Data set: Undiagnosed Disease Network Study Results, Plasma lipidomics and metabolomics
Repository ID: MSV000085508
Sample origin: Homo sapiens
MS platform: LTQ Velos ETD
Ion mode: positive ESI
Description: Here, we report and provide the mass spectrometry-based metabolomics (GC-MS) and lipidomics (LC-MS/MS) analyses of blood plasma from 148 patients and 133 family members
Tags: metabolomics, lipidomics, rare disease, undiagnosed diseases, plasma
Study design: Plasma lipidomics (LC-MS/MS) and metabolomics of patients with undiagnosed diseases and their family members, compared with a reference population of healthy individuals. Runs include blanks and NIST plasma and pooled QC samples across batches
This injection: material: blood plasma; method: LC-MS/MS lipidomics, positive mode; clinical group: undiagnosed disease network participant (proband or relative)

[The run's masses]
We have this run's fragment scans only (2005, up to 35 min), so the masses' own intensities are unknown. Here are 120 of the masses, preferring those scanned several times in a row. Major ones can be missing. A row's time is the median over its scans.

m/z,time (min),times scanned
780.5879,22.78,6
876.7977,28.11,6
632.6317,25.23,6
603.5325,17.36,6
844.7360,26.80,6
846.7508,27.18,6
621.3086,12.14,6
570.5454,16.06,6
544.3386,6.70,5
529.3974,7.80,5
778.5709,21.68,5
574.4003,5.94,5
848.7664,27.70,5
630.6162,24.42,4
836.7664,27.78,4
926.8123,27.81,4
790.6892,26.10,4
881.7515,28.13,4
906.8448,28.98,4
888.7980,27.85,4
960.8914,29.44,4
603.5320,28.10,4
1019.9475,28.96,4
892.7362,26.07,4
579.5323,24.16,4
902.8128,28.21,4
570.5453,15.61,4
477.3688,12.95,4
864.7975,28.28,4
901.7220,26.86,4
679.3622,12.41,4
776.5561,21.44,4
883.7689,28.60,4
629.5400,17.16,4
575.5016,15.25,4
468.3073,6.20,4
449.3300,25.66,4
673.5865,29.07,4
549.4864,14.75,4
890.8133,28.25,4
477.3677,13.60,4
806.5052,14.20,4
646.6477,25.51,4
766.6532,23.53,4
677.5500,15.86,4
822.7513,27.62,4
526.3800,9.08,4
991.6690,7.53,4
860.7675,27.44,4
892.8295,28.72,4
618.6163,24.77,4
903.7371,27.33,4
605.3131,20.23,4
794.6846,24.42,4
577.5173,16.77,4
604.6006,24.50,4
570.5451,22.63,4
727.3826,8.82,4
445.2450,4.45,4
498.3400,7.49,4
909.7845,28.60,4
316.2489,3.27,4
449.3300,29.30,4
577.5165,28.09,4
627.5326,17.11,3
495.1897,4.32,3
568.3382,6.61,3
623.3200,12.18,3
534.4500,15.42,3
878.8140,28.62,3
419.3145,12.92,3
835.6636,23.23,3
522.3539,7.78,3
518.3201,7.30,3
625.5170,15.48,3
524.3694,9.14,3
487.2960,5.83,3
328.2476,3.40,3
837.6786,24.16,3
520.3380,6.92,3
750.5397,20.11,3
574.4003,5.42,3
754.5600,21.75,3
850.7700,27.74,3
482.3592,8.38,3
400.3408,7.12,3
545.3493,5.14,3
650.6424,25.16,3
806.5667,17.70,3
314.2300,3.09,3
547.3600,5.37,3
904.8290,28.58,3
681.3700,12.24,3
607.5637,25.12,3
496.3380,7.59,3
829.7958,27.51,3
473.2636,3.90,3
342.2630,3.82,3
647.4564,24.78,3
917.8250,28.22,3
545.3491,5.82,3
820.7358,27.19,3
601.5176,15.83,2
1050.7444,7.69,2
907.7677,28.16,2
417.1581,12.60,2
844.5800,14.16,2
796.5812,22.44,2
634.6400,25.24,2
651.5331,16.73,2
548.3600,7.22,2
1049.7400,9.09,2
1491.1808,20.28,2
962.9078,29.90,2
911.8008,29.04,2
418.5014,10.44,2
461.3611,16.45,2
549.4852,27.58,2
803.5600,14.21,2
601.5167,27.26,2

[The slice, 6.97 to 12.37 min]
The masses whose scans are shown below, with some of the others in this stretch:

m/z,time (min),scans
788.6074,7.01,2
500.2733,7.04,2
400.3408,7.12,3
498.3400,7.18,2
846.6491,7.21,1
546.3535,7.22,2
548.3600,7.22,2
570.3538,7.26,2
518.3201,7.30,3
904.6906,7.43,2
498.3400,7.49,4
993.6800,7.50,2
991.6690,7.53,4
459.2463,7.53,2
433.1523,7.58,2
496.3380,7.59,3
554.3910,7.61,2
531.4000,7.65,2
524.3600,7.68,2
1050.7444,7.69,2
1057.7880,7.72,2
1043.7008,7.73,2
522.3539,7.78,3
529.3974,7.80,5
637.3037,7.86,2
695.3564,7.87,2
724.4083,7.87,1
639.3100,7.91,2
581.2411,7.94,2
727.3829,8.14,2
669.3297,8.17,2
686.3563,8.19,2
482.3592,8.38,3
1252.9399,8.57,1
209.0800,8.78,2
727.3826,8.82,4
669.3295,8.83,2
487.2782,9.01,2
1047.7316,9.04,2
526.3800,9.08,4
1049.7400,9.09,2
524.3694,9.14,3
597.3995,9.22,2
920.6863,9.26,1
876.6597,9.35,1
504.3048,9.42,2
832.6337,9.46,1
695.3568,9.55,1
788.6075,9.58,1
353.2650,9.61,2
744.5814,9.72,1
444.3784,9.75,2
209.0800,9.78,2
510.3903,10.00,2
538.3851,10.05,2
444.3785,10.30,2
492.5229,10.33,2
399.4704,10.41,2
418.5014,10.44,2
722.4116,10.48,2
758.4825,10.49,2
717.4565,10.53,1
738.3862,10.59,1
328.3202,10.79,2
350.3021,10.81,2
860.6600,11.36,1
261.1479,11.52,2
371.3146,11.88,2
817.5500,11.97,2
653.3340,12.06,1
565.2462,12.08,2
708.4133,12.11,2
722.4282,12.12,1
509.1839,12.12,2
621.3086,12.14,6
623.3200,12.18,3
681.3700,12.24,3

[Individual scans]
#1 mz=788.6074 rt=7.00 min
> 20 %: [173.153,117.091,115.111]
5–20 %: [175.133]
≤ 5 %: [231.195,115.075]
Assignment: Assigned ions: 173.153 C10H21O2+, 117.091 C6H13O2+. C40H86NO13+; most likely C40H82O13 as [M+NH4]+. No structure assigned. Class: Organooxygen compounds.
Possible structures for C40H82O13 [M+NH4]+ (probability): CCCCOCC(C)OCC(C)OCC(C)OCC(C)OCC(C)OCC(C)OCC(C)OCC(C)OCC(C)OCC(C)OCC(C)OCC(C)O 49%; CCCCOC(C)COC(C)COC(C)COC(C)COC(C)COC(C)COC(C)COC(C)COC(C)COC(C)COC(C)COC(C)CO 15%; none of these 36%

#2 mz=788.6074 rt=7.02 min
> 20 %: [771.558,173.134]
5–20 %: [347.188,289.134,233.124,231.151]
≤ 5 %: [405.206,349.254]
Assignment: Ion formula probably C40H86NO13+. A better scan would help confirm this. Some main peaks are unassigned, so the spectrum may be mixed.

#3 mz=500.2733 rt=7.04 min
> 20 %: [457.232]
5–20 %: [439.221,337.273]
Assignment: Peaks explained: 457.232 C21H39NaO7P+, 439.221 C21H37NaO6P+. A weak lead: LPE 18:2, C23H44NO7P, [M+Na]+.

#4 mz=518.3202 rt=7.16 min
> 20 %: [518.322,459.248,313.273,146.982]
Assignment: Precursor loses C3H9N to 459.248. Fragment formulas: 459.248 C21H41NaO7P+, 313.273 C19H37O3+, 146.982 C2H5NaO4P+. A weak lead: LPC 16:0, C24H50NO7P, [M+Na]+.

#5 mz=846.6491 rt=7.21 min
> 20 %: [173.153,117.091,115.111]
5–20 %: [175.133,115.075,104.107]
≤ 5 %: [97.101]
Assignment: Fragments: 173.153 C10H21O2+, 117.091 C6H13O2+, 115.111 C7H15O+. C43H92NO14+; most likely C43H88O14 as [M+NH4]+. No structure assigned. Class: Organooxygen compounds.
Possible structures for C43H88O14 [M+NH4]+ (probability): CCCCOCC(C)OCC(C)OCC(C)OCC(C)OCC(C)OCC(C)OCC(C)OCC(C)OCC(C)OCC(C)OCC(C)OCC(C)OCC(C)O (in silico) 17%; CCCCOC(C)COC(C)COC(C)COC(C)COC(C)COC(C)COC(C)COC(C)COC(C)COC(C)COC(C)COC(C)COC(C)CO 9%; none of these 74%

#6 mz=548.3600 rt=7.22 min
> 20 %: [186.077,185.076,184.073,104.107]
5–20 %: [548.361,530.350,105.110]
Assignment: A weak lead: LPC 20:3, C28H52NO7P, [M+H]+. The selected precursor is its M+2 isotope peak.

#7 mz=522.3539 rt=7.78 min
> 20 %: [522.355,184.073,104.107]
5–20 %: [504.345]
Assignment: Assigned ions: 504.345 C26H51NO6P+, 184.073 C5H15NO4P+, 104.107 C5H14NO+. lysophosphatidylcholine; LPC 18:1; C26H52NO7P; [M+H]+.

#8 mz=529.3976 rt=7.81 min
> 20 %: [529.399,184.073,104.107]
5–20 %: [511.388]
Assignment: Peaks explained: 511.388 C32H51N2O3+, 104.107 C5H14NO+. The ion is best explained as C32H53N2O4+.

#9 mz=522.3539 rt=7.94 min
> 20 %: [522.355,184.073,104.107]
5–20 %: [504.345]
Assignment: Assigned product ions: 504.345 C26H51NO6P+, 184.073 C5H15NO4P+, 104.107 C5H14NO+. LPC 18:1, C26H52NO7P, [M+H]+; lysophosphatidylcholine by its class-specific fragments.

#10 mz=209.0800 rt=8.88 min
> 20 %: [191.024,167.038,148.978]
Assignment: Ion formula probably C11H13O4+. Some main peaks are unassigned, so the spectrum may be mixed.

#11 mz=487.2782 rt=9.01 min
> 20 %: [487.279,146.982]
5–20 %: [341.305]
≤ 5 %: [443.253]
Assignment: Assigned product ions: 341.305 C21H41O3+, 146.982 C2H5NaO4P+. C23H45NaO7P+; most likely C23H45O7P as [M+Na]+. No structure assigned. Class: Glycerophospholipids.
Possible structures for C23H45O7P [M+Na]+ (probability): CCCCCCCCCCCCCCCCCC(=O)OCC(O)COP1(=O)OCCO1 (in silico) 19%; none of these 81%

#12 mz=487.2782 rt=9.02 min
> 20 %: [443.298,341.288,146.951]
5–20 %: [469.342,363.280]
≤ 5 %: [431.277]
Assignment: Ion formula probably C23H45NaO7P+. A better scan would help confirm this.

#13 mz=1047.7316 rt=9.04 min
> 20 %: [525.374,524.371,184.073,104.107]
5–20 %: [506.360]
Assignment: Assigned ions: 184.073 C5H15NO4P+, 104.107 C5H14NO+. Ion formula C52H109N2O14P2+; adduct and structure open. Class: Glycerophospholipids.

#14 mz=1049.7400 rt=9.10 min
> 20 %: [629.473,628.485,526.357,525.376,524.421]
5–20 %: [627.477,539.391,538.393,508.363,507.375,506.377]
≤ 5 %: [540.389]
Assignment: Ion formula probably C52H109N2O14P2+. The selected precursor is its M+2 isotope peak.

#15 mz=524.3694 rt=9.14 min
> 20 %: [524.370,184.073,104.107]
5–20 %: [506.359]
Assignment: Peaks explained: 506.359 C26H53NO6P+, 184.073 C5H15NO4P+, 104.107 C5H14NO+. LPC 18:0, C26H54NO7P, [M+H]+; lysophosphatidylcholine by its class-specific fragments.

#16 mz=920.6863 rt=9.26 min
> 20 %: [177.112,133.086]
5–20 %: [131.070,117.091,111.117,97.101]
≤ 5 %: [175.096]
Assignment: Fragments: 177.112 C8H17O4+, 133.086 C6H13O3+, 117.091 C6H13O2+. C46H98NO16+; most likely C46H94O16 as [M+NH4]+. No structure assigned.
Possible structures for C46H94O16 [M+NH4]+ (probability): CCCCCCCCCCCCCCCCOCCOCCOCCOCCOCCOCCOCCOCCOCCOCCOCCOCCOCCOCCOCCO 45%; none of these 55%

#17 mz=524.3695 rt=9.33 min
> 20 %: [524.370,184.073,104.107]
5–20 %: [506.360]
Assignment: Fragments: 184.073 C5H15NO4P+, 104.107 C5H14NO+. [M+H]+ of LPC 18:0, C26H54NO7P (rule-based lipid annotation). The spectrum gives chain length, not branching or attachment site.

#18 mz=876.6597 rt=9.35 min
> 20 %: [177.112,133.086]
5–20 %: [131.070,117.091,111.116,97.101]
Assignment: Assigned ions: 177.112 C8H17O4+, 133.086 C6H13O3+. C44H94NO15+; most likely C44H90O15 as [M+NH4]+. No structure assigned. Class: Organooxygen compounds.
Possible structures for C44H90O15 [M+NH4]+ (probability): CCCCCCCCCCCCCCCCOCCOCCOCCOCCOCCOCCOCCOCCOCCOCCOCCOCCOCCOCCO 48%; none of these 52%

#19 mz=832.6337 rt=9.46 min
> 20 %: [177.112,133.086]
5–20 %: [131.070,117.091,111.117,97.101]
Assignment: Fragment formulas: 177.112 C8H17O4+, 133.086 C6H13O3+. [M+NH4]+ of C42H86O14; a weak lead is CCCCCCCCCCCCCCCCOCCOCCOCCOCCOCCOCCOCCOCCOCCOCCOCCOCCOCCO or something close to it. Class: Organooxygen compounds.

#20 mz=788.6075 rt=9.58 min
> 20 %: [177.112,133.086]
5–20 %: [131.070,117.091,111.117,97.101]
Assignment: Peaks explained: 177.112 C8H17O4+, 133.086 C6H13O3+, 117.091 C6H13O2+, 97.101 C7H13+. [M+NH4]+ of C40H82O13; a weak lead is CCCCCCCCCCCCCCCCOCCOCCOCCOCCOCCOCCOCCOCCOCCOCCOCCOCCO or something close to it. Class: Organooxygen compounds.

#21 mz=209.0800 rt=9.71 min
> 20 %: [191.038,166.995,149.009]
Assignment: Ion formula probably C11H13O4+. A better scan would help confirm this. Some main peaks are unassigned, so the spectrum may be mixed.

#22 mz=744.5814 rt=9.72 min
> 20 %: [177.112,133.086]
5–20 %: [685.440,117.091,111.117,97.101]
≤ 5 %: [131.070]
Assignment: Fragment formulas: 177.112 C8H17O4+, 133.086 C6H13O3+, 131.070 C6H11O3+, 117.091 C6H13O2+, 111.117 C8H15+, 97.101 C7H13+. [M+NH4]+ of C38H78O12; a weak lead is CCCCCCCCCCCCCCCCOCCOCCOCCOCCOCCOCCOCCOCCOCCOCCOCCO or something close to it. Class: Organooxygen compounds.

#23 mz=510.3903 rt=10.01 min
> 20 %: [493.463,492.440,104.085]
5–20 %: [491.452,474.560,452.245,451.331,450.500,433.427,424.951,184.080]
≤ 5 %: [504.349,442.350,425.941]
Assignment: Ion formula probably C26H57NO6P+. Some main peaks are unassigned, so the spectrum may be mixed.

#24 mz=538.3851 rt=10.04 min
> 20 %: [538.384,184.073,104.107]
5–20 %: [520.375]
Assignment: Assigned product ions: 520.375 C27H55NO6P+, 184.073 C5H15NO4P+, 104.107 C5H14NO+. Lipid: LPC 19:0 (C27H56NO7P, [M+H]+). The spectrum gives chain length, not branching or attachment site.

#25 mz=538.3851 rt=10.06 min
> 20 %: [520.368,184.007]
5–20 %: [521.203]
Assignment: Ion formula probably C27H57NO7P+.

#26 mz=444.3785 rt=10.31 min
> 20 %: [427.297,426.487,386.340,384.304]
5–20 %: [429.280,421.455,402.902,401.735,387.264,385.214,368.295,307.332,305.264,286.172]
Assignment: Likely siloxane background ion. A better scan would help confirm this.

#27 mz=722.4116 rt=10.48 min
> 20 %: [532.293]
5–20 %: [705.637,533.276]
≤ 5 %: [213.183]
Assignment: [M+Na]+ of C42H57N3O6; best candidate, uncertain: Antioxidant TH-1790, Cc1cc(C(C)(C)C)c(O)c(C)c1Cn1c(=O)n(Cc2c(C)cc(C(C)(C)C)c(O)c2C)c(=O)n(Cc2c(C)cc(C(C)(C)C)c(O)c2C)c1=O. Class: Benzene and substituted derivatives. A better scan would help confirm this.
Possible structures for C42H57N3O6 [M+Na]+ (probability): Antioxidant TH-1790, Cc1cc(C(C)(C)C)c(O)c(C)c1Cn1c(=O)n(Cc2c(C)cc(C(C)(C)C)c(O)c2C)c(=O)n(Cc2c(C)cc(C(C)(C)C)c(O)c2C)c1=O 53%; CCc1cc(Cn2c(=O)n(Cc3cc(CC)c(O)c(C(C)(C)C)c3)c(=O)n(Cc3cc(CC)c(O)c(C(C)(C)C)c3)c2=O)cc(C(C)(C)C)c1O 3%; CC(C)c1cc(Cn2c(=O)n(Cc3cc(C(C)C)c(O)c(C(C)C)c3)c(=O)n(Cc3cc(C(C)C)c(O)c(C(C)C)c3)c2=O)cc(C(C)C)c1O 3%; none of these 41%

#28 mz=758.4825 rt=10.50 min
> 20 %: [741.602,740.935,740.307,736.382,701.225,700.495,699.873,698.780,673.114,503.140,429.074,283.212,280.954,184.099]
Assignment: Ion formula probably C44H64N5O6+. Another ion of the same compound would help confirm this.

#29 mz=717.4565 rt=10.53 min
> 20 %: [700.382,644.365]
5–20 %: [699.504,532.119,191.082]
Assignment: Comes out with scan 27, and together they fit one molecule, C42H57N3O6, as [M+Na]+ there and [M+NH4]+ here. The ion is then C42H61N4O6+.

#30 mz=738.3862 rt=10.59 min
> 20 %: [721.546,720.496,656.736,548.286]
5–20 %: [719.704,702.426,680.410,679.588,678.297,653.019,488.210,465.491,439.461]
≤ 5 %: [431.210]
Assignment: Ion formula probably C42H57KN3O6+. Another ion of the same compound would help confirm this.

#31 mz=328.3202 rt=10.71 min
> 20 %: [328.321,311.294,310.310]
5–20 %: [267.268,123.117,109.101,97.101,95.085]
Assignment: Precursor loses NH3 to 311.294, H2O to 310.310. Assigned product ions: 311.294 C20H39O2+, 310.310 C20H40NO+, 109.101 C8H13+, 95.085 C7H11+. Likely NAE 18:0, CCCCCCCCCCCCCCCCCC(=O)NCCO or a close isomer (C20H41NO2, [M+H]+). Class: Organonitrogen compounds.

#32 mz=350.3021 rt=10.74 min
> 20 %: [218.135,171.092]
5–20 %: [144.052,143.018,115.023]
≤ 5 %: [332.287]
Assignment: Elutes with scan 31, and the two masses fit one molecule, C20H41NO2, as [M+H]+ there and [M+Na]+ here. That would make the ion C20H41NNaO2+.

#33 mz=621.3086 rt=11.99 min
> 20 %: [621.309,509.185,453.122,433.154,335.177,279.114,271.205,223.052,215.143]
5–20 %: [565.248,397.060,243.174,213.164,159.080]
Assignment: Assigned product ions: 509.185 C25H35O7P2+, 279.114 C15H20O3P+. C33H51O7P2+; most likely C33H50O7P2 as [M+H]+. No structure assigned. Class: Benzene and substituted derivatives.

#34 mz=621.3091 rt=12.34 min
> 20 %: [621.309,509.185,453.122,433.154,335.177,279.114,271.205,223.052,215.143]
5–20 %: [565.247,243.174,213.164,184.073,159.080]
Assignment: Peaks explained: 509.185 C25H35O7P2+, 279.114 C15H20O3P+, 271.205 C19H27O+. C33H51O7P2+; most likely C33H50O7P2 as [M+H]+. No structure assigned. Class: Benzene and substituted derivatives.

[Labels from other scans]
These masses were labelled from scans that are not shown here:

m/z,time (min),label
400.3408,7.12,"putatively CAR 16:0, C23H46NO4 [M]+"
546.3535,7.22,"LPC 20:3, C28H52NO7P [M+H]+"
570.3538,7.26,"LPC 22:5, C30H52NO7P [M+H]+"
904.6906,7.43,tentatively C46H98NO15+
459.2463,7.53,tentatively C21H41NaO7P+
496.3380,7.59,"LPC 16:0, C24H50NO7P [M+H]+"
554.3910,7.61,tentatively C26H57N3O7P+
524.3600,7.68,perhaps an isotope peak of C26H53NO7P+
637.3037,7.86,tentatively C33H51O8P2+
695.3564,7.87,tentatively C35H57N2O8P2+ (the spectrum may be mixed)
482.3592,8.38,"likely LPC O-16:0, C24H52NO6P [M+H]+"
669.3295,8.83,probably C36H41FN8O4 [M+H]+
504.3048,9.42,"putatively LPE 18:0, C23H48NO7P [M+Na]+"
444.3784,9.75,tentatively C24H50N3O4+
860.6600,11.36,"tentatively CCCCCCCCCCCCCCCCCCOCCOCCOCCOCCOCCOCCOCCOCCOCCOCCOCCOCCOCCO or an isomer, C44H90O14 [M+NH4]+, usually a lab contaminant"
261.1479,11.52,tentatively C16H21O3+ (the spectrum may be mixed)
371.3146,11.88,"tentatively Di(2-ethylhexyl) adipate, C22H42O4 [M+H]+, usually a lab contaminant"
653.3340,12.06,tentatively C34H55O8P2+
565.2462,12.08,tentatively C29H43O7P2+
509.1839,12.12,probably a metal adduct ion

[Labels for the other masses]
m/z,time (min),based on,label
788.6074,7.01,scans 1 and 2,probably C40H82O13 [M+NH4]+
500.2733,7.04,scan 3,"tentatively LPE 18:2, C23H44NO7P [M+Na]+"
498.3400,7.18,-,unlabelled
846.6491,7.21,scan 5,probably C43H88O14 [M+NH4]+
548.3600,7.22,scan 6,perhaps an isotope peak of C28H53NO7P+
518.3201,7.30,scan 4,"tentatively LPC 16:0, C24H50NO7P [M+Na]+"
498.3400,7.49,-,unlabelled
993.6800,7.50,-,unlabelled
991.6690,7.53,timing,probably [2M+H]+ of the molecule that gives 496.3380 (LPC 16:0)
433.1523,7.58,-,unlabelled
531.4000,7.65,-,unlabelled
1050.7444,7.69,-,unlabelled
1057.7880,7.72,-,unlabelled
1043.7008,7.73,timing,probably [2M+H]+ of the molecule that gives 522.3539 (LPC 18:1)
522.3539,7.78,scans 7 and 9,"LPC 18:1, C26H52NO7P [M+H]+"
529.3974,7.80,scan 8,C32H53N2O4+
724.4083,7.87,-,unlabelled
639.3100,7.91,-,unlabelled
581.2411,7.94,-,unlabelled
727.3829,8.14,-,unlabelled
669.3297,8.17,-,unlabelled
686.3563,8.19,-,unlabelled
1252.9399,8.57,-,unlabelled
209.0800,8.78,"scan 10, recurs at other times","tentatively C11H13O4+ (the spectrum may be mixed) (perhaps background, or a peak's tail)"
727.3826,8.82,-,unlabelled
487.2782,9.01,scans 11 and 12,probably C23H45O7P [M+Na]+
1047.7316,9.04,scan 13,C52H109N2O14P2+
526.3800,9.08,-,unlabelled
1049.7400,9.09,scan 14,perhaps an isotope peak of C52H109N2O14P2+
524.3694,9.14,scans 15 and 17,"LPC 18:0, C26H54NO7P [M+H]+"
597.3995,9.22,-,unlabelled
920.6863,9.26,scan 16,probably C46H94O16 [M+NH4]+
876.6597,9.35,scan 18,probably C44H90O15 [M+NH4]+
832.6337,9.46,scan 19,"tentatively CCCCCCCCCCCCCCCCOCCOCCOCCOCCOCCOCCOCCOCCOCCOCCOCCOCCOCCO or an isomer, C42H86O14 [M+NH4]+, usually a lab contaminant"
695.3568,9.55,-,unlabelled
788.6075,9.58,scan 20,"tentatively CCCCCCCCCCCCCCCCOCCOCCOCCOCCOCCOCCOCCOCCOCCOCCOCCOCCO or an isomer, C40H82O13 [M+NH4]+, usually a lab contaminant"
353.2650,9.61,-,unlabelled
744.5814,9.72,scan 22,"tentatively CCCCCCCCCCCCCCCCOCCOCCOCCOCCOCCOCCOCCOCCOCCOCCOCCO or an isomer, C38H78O12 [M+NH4]+, usually a lab contaminant"
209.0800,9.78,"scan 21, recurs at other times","tentatively C11H13O4+ (the spectrum may be mixed) (perhaps background, or a peak's tail)"
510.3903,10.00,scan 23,tentatively C26H57NO6P+ (the spectrum may be mixed)
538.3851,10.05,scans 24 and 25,"LPC 19:0, C27H56NO7P [M+H]+"
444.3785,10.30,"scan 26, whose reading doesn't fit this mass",unlabelled
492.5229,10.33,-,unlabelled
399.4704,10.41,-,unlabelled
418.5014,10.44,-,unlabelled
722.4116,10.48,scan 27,"tentatively Antioxidant TH-1790, C42H57N3O6 [M+Na]+, usually a lab contaminant"
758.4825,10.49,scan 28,tentatively C44H64N5O6+
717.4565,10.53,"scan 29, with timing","probably [M+NH4]+ of the molecule that gives 722.4116 (tentatively Antioxidant TH-1790), usually a lab contaminant"
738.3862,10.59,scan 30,tentatively C42H57KN3O6+
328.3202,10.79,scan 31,"likely NAE 18:0 or an isomer, C20H41NO2 [M+H]+"
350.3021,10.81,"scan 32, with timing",probably [M+Na]+ of the molecule that gives 328.3202 (likely NAE 18:0 or an isomer)
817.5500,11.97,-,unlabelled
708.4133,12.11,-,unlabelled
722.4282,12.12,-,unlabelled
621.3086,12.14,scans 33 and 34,probably C33H50O7P2 [M+H]+
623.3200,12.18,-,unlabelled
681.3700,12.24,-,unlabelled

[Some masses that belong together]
- At 7.59 min, 2 masses probably come from one molecule, LPC 16:0 (C24H50NO7P): 496.3380 [M+H]+ and 991.6690 [2M+H]+.
- At 7.78 min, 2 masses probably come from one molecule, LPC 18:1 (C26H52NO7P): 522.3539 [M+H]+ and 1043.7008 [2M+H]+.
- At 10.48 min, 2 masses probably come from one molecule, tentatively Antioxidant TH-1790 (C42H57N3O6), usually a lab contaminant: 722.4116 [M+Na]+ and 717.4565 [M+NH4]+.
- At 10.79 min, 2 masses probably come from one molecule, likely NAE 18:0 or an isomer (C20H41NO2): 328.3202 [M+H]+ and 350.3021 [M+Na]+.